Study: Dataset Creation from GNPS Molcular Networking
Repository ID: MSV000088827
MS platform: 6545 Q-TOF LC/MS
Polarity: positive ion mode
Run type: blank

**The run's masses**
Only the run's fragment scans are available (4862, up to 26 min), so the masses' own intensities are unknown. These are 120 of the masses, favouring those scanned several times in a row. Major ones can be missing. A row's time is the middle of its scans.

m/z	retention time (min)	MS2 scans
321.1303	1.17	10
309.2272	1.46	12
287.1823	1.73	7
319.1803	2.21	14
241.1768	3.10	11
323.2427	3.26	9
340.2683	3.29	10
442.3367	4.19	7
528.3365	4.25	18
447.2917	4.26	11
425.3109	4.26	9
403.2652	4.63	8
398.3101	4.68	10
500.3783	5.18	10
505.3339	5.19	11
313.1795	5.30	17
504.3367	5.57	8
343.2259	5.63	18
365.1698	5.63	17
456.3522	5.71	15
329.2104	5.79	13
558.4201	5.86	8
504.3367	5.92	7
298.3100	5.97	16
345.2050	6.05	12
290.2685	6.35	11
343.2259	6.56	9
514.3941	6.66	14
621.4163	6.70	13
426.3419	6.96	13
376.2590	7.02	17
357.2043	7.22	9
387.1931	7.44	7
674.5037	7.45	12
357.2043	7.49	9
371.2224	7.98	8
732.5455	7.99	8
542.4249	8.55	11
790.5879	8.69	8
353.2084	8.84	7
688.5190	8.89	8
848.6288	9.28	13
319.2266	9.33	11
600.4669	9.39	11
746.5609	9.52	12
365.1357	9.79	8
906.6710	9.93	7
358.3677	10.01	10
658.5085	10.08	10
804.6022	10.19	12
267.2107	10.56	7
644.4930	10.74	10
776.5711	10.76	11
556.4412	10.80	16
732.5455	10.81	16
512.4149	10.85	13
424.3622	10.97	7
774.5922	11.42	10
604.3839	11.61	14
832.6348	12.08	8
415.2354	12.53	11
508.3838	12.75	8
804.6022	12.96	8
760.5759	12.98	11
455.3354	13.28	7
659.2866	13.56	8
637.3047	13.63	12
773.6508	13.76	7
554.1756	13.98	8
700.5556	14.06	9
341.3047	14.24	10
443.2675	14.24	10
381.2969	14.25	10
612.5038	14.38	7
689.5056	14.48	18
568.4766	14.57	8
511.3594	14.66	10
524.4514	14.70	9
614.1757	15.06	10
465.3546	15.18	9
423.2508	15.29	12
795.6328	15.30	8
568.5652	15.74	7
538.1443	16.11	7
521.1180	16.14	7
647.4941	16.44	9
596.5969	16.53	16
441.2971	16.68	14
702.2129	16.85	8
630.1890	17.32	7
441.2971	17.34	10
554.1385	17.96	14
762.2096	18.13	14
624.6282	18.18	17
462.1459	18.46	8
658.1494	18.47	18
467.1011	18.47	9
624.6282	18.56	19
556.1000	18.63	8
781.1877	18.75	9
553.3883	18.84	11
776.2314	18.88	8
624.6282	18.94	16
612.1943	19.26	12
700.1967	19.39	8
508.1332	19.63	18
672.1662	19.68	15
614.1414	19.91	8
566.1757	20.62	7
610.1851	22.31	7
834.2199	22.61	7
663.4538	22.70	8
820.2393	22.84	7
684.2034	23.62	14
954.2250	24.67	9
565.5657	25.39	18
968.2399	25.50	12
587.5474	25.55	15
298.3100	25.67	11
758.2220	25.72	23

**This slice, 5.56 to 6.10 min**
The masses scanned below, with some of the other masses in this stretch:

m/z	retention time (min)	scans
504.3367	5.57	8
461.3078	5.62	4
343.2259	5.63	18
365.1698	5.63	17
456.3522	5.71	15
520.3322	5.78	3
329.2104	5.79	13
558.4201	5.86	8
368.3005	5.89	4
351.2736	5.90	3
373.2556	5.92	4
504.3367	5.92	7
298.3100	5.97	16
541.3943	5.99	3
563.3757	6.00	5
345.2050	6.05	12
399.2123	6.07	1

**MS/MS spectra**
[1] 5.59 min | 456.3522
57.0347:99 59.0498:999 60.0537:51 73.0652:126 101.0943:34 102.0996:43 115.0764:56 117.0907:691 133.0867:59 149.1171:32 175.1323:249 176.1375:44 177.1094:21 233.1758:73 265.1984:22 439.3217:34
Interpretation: Ion C22H50NO8+, likely [M+NH4]+ of C22H46O8; structure open. Confidence 0.86.
Peak formulas, by exact mass:
  233.1758 C12H25O4+
  175.1323 C9H19O3+
  133.0867 C6H13O3+
  117.0907 C6H13O2+
  73.0652 C4H9O+
  59.0498 C3H7O+

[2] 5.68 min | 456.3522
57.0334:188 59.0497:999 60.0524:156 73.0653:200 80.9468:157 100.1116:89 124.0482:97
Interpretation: Ion C22H50NO8+, likely [M+NH4]+ of C22H46O8; structure open. Confidence 0.82. Class: Organooxygen compounds. A better scan would help confirm this.
Peak formulas, by exact mass:
  73.0653 C4H9O+
  59.0497 C3H7O+
  57.0334 C3H5O+

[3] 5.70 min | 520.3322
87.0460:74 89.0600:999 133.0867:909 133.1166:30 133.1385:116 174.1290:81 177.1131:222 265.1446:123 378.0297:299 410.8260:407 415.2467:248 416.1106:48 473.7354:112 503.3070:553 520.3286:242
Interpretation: Likely undecaethylene glycol, OCCOCCOCCOCCOCCOCCOCCOCCOCCOCCOCCO (C22H46O12, [M+NH4]+). A better scan would help confirm this. Confidence 0.78.
Structure candidates for C22H46O12 [M+NH4]+, most likely first:
  undecaethylene glycol, OCCOCCOCCOCCOCCOCCOCCOCCOCCOCCOCCO 78%
  something else 22%
Peak formulas, by exact mass:
  520.3286 precursor
  503.3070 C22H47O12+ (NH3 lost)
  265.1446 C15H21O4+
  133.0867 C6H13O3+ from *CCOCCOCCO
  89.0600 C4H9O2+ from *CCOCCO

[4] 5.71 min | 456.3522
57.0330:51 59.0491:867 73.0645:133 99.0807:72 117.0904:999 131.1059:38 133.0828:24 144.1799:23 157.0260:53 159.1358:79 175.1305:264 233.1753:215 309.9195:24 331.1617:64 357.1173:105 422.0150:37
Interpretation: Ion C22H50NO8+, likely [M+NH4]+ of C22H46O8; structure open. Confidence 0.85.
Peak formulas, by exact mass:
  233.1753 C12H25O4+
  117.0904 C6H13O2+
  99.0807 C6H11O+
  73.0645 C4H9O+
  59.0491 C3H7O+
  57.0330 C3H5O+

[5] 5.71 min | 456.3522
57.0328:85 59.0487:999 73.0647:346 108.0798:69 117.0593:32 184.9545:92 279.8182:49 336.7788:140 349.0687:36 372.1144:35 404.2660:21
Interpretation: Ion C22H50NO8+, likely [M+NH4]+ of C22H46O8; structure open. Confidence 0.82. Class: Organooxygen compounds. A better scan would help confirm this.
Peak formulas, by exact mass:
  73.0647 C4H9O+
  59.0487 C3H7O+
  57.0328 C3H5O+

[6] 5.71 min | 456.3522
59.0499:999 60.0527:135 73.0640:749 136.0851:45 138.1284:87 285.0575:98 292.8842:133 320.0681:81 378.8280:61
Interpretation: Ion C22H50NO8+, likely [M+NH4]+ of C22H46O8; structure open. Confidence 0.82. Class: Organooxygen compounds. A better scan would help confirm this.
Peak formulas, by exact mass:
  73.0640 C4H9O+
  59.0499 C3H7O+

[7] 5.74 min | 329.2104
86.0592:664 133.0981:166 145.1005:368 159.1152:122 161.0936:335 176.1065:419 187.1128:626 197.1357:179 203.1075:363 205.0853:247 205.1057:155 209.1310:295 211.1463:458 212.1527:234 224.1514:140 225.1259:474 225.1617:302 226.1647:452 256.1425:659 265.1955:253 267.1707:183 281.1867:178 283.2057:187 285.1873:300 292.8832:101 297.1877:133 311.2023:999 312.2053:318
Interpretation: Composition C21H29O3+; not identified further.

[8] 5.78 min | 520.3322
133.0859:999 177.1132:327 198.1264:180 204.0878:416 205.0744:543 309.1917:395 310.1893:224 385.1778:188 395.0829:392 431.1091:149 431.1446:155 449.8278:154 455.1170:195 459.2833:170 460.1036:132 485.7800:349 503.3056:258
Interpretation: Likely undecaethylene glycol, OCCOCCOCCOCCOCCOCCOCCOCCOCCOCCOCCO (C22H46O12, [M+NH4]+).

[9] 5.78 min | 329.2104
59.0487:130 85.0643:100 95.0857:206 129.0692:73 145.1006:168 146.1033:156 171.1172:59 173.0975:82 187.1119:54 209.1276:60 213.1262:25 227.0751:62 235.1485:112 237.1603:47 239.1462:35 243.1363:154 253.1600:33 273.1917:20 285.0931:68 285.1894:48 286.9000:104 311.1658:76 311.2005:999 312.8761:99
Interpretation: Composition C21H29O3+; not identified further. Confidence 0.98.
Structure candidates, most likely first:
  11-Ketoprogesterone, CC(=O)C1CCC2C3CCC4=CC(=O)CCC4(C)C3C(=O)CC12C as [M+H]+ 19%
  Tetrahydrocortisone, CC12CCC(O)CC1CCC1C2C(=O)CC2(C)C1CCC2(O)C(=O)CO as [M+H-2H2O]+ 8%
  21-Deoxyneridienone B, CC(O)C1CCC2C3C=CC4=CC(=O)CCC4(C)C3CC(=O)C12C as [M+H]+ 4%
  something else 69%
Peak formulas, by exact mass:
  311.2005 C21H27O2+ (H2O lost)
  243.1363 C16H19O2+ (C5H10O lost)
  235.1485 C18H19+
  187.1119 C13H15O+
  171.1172 C13H15+
  145.1006 C11H13+
  129.0692 C10H9+
  95.0857 C7H11+
  85.0643 C5H9O+
  59.0487 C3H7O+

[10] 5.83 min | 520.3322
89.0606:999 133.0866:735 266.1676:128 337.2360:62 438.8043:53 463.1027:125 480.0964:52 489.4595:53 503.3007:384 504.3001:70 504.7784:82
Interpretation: [M+NH4]+ of C22H46O12: undecaethylene glycol, OCCOCCOCCOCCOCCOCCOCCOCCOCCOCCOCCO. Confidence 0.91.
Structure candidates for C22H46O12 [M+NH4]+, most likely first:
  undecaethylene glycol, OCCOCCOCCOCCOCCOCCOCCOCCOCCOCCOCCO 91%
  something else 9%
Peak formulas, by exact mass:
  504.3001 C21H46NO12+ (CH4 lost)
  266.1676 C19H22O+•
  133.0866 C6H13O3+ from *CCOCCOCCO
  89.0606 C4H9O2+ from *CCOCCO

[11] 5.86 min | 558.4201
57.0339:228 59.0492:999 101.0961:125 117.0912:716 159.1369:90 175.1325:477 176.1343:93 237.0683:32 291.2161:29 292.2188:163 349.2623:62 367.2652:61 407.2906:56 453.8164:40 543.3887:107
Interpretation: Likely PPG (9), CC(O)COC(C)COC(C)COC(C)COC(C)COC(C)COC(C)COC(C)COC(C)CO (C27H56O10, [M+NH4]+). Confidence 0.81. Class: Organooxygen compounds.
Structure candidates for C27H56O10 [M+NH4]+, most likely first:
  PPG (9), CC(O)COC(C)COC(C)COC(C)COC(C)COC(C)COC(C)COC(C)COC(C)CO 81%
  something else 19%
Peak formulas, by exact mass:
  292.2188 C22H28+•
  175.1325 C9H19O3+
  159.1369 C9H19O2+
  117.0912 C6H13O2+
  101.0961 C6H13O+
  59.0492 C3H7O+
  57.0339 C3H5O+

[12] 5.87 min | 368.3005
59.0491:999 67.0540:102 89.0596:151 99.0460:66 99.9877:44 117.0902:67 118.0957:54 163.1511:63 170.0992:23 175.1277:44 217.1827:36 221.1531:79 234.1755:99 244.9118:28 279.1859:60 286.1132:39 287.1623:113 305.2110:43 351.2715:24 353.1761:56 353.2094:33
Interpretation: Ion C18H42NO6+, likely [M+NH4]+ of C18H38O6; structure open. Confidence 0.88. Class: Organooxygen compounds. A better scan would help confirm this.
Structure candidates for C18H38O6 [M+NH4]+, most likely first:
  CCCOC(C)COC(C)COC(C)COC(C)COC(C)CO 17%
  CC(O)COC(C)COC(C)COC(C)COC(C)COC(C)C (in silico) 12%
  CC(C)OC(C)COC(C)COC(C)COC(C)COC(C)CO 5%
  CCCOCC(C)OCC(C)OCC(C)OCC(C)OCC(C)O 5%
  something else 61%
Peak formulas, by exact mass:
  117.0902 C6H13O2+
  89.0596 C4H9O2+
  67.0540 C5H7+
  59.0491 C3H7O+

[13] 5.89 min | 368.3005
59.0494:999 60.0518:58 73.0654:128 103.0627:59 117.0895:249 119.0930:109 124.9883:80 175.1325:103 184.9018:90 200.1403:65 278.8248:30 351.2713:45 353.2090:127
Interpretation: Ion C18H42NO6+, likely [M+NH4]+ of C18H38O6; structure open. Confidence 0.90. Class: Organooxygen compounds.
Structure candidates for C18H38O6 [M+NH4]+, most likely first:
  CCCOC(C)COC(C)COC(C)COC(C)COC(C)CO 19%
  CC(O)COC(C)COC(C)COC(C)COC(C)COC(C)C (in silico) 14%
  CC(C)OC(C)COC(C)COC(C)COC(C)COC(C)CO 6%
  CCCOCC(C)OCC(C)OCC(C)OCC(C)OCC(C)O 6%
  something else 55%
Peak formulas, by exact mass:
  175.1325 C9H19O3+
  73.0654 C4H9O+
  59.0494 C3H7O+

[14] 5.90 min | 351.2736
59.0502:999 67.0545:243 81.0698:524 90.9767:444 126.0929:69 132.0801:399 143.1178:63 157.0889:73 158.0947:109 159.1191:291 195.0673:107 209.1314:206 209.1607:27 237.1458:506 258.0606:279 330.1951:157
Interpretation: Elutes with scan 12, and the two masses fit one molecule, C18H38O6, as [M+NH4]+ there and [M+H]+ here. So this ion is probably C18H39O6+.

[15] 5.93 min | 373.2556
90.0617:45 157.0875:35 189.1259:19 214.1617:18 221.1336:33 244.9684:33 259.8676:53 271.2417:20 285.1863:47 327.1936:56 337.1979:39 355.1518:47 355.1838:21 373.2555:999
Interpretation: Comes out with scan 12, and together they fit one molecule, C18H38O6, as [M+NH4]+ there and [M+Na]+ here. So this ion is probably C18H38NaO6+.

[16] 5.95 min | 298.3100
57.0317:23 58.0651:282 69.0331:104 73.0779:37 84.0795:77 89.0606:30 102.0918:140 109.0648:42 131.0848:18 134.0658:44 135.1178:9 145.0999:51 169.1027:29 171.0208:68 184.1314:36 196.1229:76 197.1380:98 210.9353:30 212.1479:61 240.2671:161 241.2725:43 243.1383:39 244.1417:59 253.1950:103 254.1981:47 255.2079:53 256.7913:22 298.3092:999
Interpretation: Ion C19H40NO+, likely [M+H]+ of C19H39NO; structure open.

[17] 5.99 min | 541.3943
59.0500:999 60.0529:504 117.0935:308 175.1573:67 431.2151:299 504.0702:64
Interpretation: Likely PPG (9), CC(O)COC(C)COC(C)COC(C)COC(C)COC(C)COC(C)COC(C)COC(C)CO (C27H56O10, [M+H]+).

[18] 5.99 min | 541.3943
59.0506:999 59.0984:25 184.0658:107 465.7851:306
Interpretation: Tentative composition C27H57O10+. A better scan would help confirm this.

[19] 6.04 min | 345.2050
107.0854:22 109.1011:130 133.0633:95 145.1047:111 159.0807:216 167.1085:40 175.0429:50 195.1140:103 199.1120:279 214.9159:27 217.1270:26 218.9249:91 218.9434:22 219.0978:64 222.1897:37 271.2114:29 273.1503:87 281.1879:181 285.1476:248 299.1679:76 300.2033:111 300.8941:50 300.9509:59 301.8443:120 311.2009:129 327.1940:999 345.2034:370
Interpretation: Composition C21H29O4+; not identified further. Confidence 0.93.
Structure candidates for C21H28O4 [M+H]+, most likely first:
  Neridienone b, CC12CCC(=O)C=C1C=CC1C2CC(=O)C2(C)C(C(O)CO)CCC12 13%
  something else 87%
Peak formulas, by exact mass:
  345.2034 precursor
  327.1940 C21H27O3+ (H2O lost)
  285.1476 C18H21O3+ (C3H8O lost)
  281.1879 C20H25O+ (CH2O2 + H2O lost)
  199.1120 C14H15O+
  159.0807 C11H11O+
  109.1011 C8H13+

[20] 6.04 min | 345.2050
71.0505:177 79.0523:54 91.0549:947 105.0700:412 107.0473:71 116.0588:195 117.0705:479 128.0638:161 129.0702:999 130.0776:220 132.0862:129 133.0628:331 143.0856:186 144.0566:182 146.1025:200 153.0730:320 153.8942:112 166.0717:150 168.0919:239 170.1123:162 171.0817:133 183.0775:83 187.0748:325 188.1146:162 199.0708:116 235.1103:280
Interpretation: Composition C21H29O4+; not identified further. Confidence 0.96.
Peak formulas, by exact mass:
  187.0748 C12H11O2+
  144.0566 C10H8O+•
  143.0856 C11H11+
  130.0776 C10H10+•
  129.0702 C10H9+
  117.0705 C9H9+
  105.0700 C8H9+
  91.0549 C7H7+

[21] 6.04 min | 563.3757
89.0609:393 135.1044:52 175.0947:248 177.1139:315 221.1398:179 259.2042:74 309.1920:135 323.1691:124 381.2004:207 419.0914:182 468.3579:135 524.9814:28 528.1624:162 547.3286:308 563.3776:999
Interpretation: Appears at about the same time as scan 17, and the two masses fit one molecule, C27H56O10, as [M+H]+ there and [M+Na]+ here. So this ion is probably C27H56NaO10+.

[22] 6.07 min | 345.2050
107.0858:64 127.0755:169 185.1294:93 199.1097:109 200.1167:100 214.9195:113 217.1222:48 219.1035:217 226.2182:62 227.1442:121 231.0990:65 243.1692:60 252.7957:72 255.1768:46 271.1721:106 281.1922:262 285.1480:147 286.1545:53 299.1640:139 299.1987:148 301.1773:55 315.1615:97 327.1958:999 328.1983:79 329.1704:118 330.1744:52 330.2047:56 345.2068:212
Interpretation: Ion C21H29O4+, likely [M+H]+ of C21H28O4; structure open. Confidence 0.91.
Structure candidates for C21H28O4 [M+H]+, most likely first:
  21-hydroxypregn-4-ene-3,11,20-trione, CC12CCC(=O)C=C1CCC1C2C(=O)CC2(C)C(C(=O)CO)CCC12 46%
  something else 54%
Peak formulas, by exact mass:
  345.2068 precursor
  327.1958 C21H27O3+ (H2O lost)
  299.1987 C20H27O2+ (CH2O2 lost)
  299.1640 C19H23O3+ (C2H6O lost)
  285.1480 C18H21O3+ (C3H8O lost)
  227.1442 C16H19O+
  217.1222 C14H17O2+
  127.0755 C7H11O2+
  107.0858 C8H11+

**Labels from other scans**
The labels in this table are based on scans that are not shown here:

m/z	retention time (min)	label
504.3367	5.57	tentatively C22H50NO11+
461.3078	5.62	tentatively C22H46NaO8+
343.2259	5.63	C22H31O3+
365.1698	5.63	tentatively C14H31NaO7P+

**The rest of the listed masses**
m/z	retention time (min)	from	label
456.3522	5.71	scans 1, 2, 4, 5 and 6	probably C22H46O8 [M+NH4]+
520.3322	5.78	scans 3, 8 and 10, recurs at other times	likely undecaethylene glycol, C22H46O12 [M+NH4]+, usually a lab contaminant (perhaps background, or a peak's tail)
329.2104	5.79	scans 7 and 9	probably C21H29O3+
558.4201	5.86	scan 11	likely PPG (9), C27H56O10 [M+NH4]+, usually a lab contaminant
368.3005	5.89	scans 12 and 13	probably C18H38O6 [M+NH4]+
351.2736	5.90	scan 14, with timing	probably [M+H]+ of the molecule that gives 368.3005 (C18H38O6)
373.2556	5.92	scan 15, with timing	probably [M+Na]+ of the molecule that gives 368.3005 (C18H38O6)
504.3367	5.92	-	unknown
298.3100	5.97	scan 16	probably C19H39NO [M+H]+
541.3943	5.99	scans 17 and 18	likely PPG (9), C27H56O10 [M+H]+, usually a lab contaminant
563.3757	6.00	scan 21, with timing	probably [M+Na]+ of the molecule that gives 541.3943 (likely PPG (9)), usually a lab contaminant
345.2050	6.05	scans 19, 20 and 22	probably C21H28O4 [M+H]+
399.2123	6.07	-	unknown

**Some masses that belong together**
- At 5.89 min, 3 masses probably come from one molecule, C18H38O6: 368.3005 [M+NH4]+, 351.2736 [M+H]+ and 373.2556 [M+Na]+.
- At 5.99 min, 2 masses probably come from one molecule, likely PPG (9) (C27H56O10), usually a lab contaminant: 541.3943 [M+H]+ and 563.3757 [M+Na]+.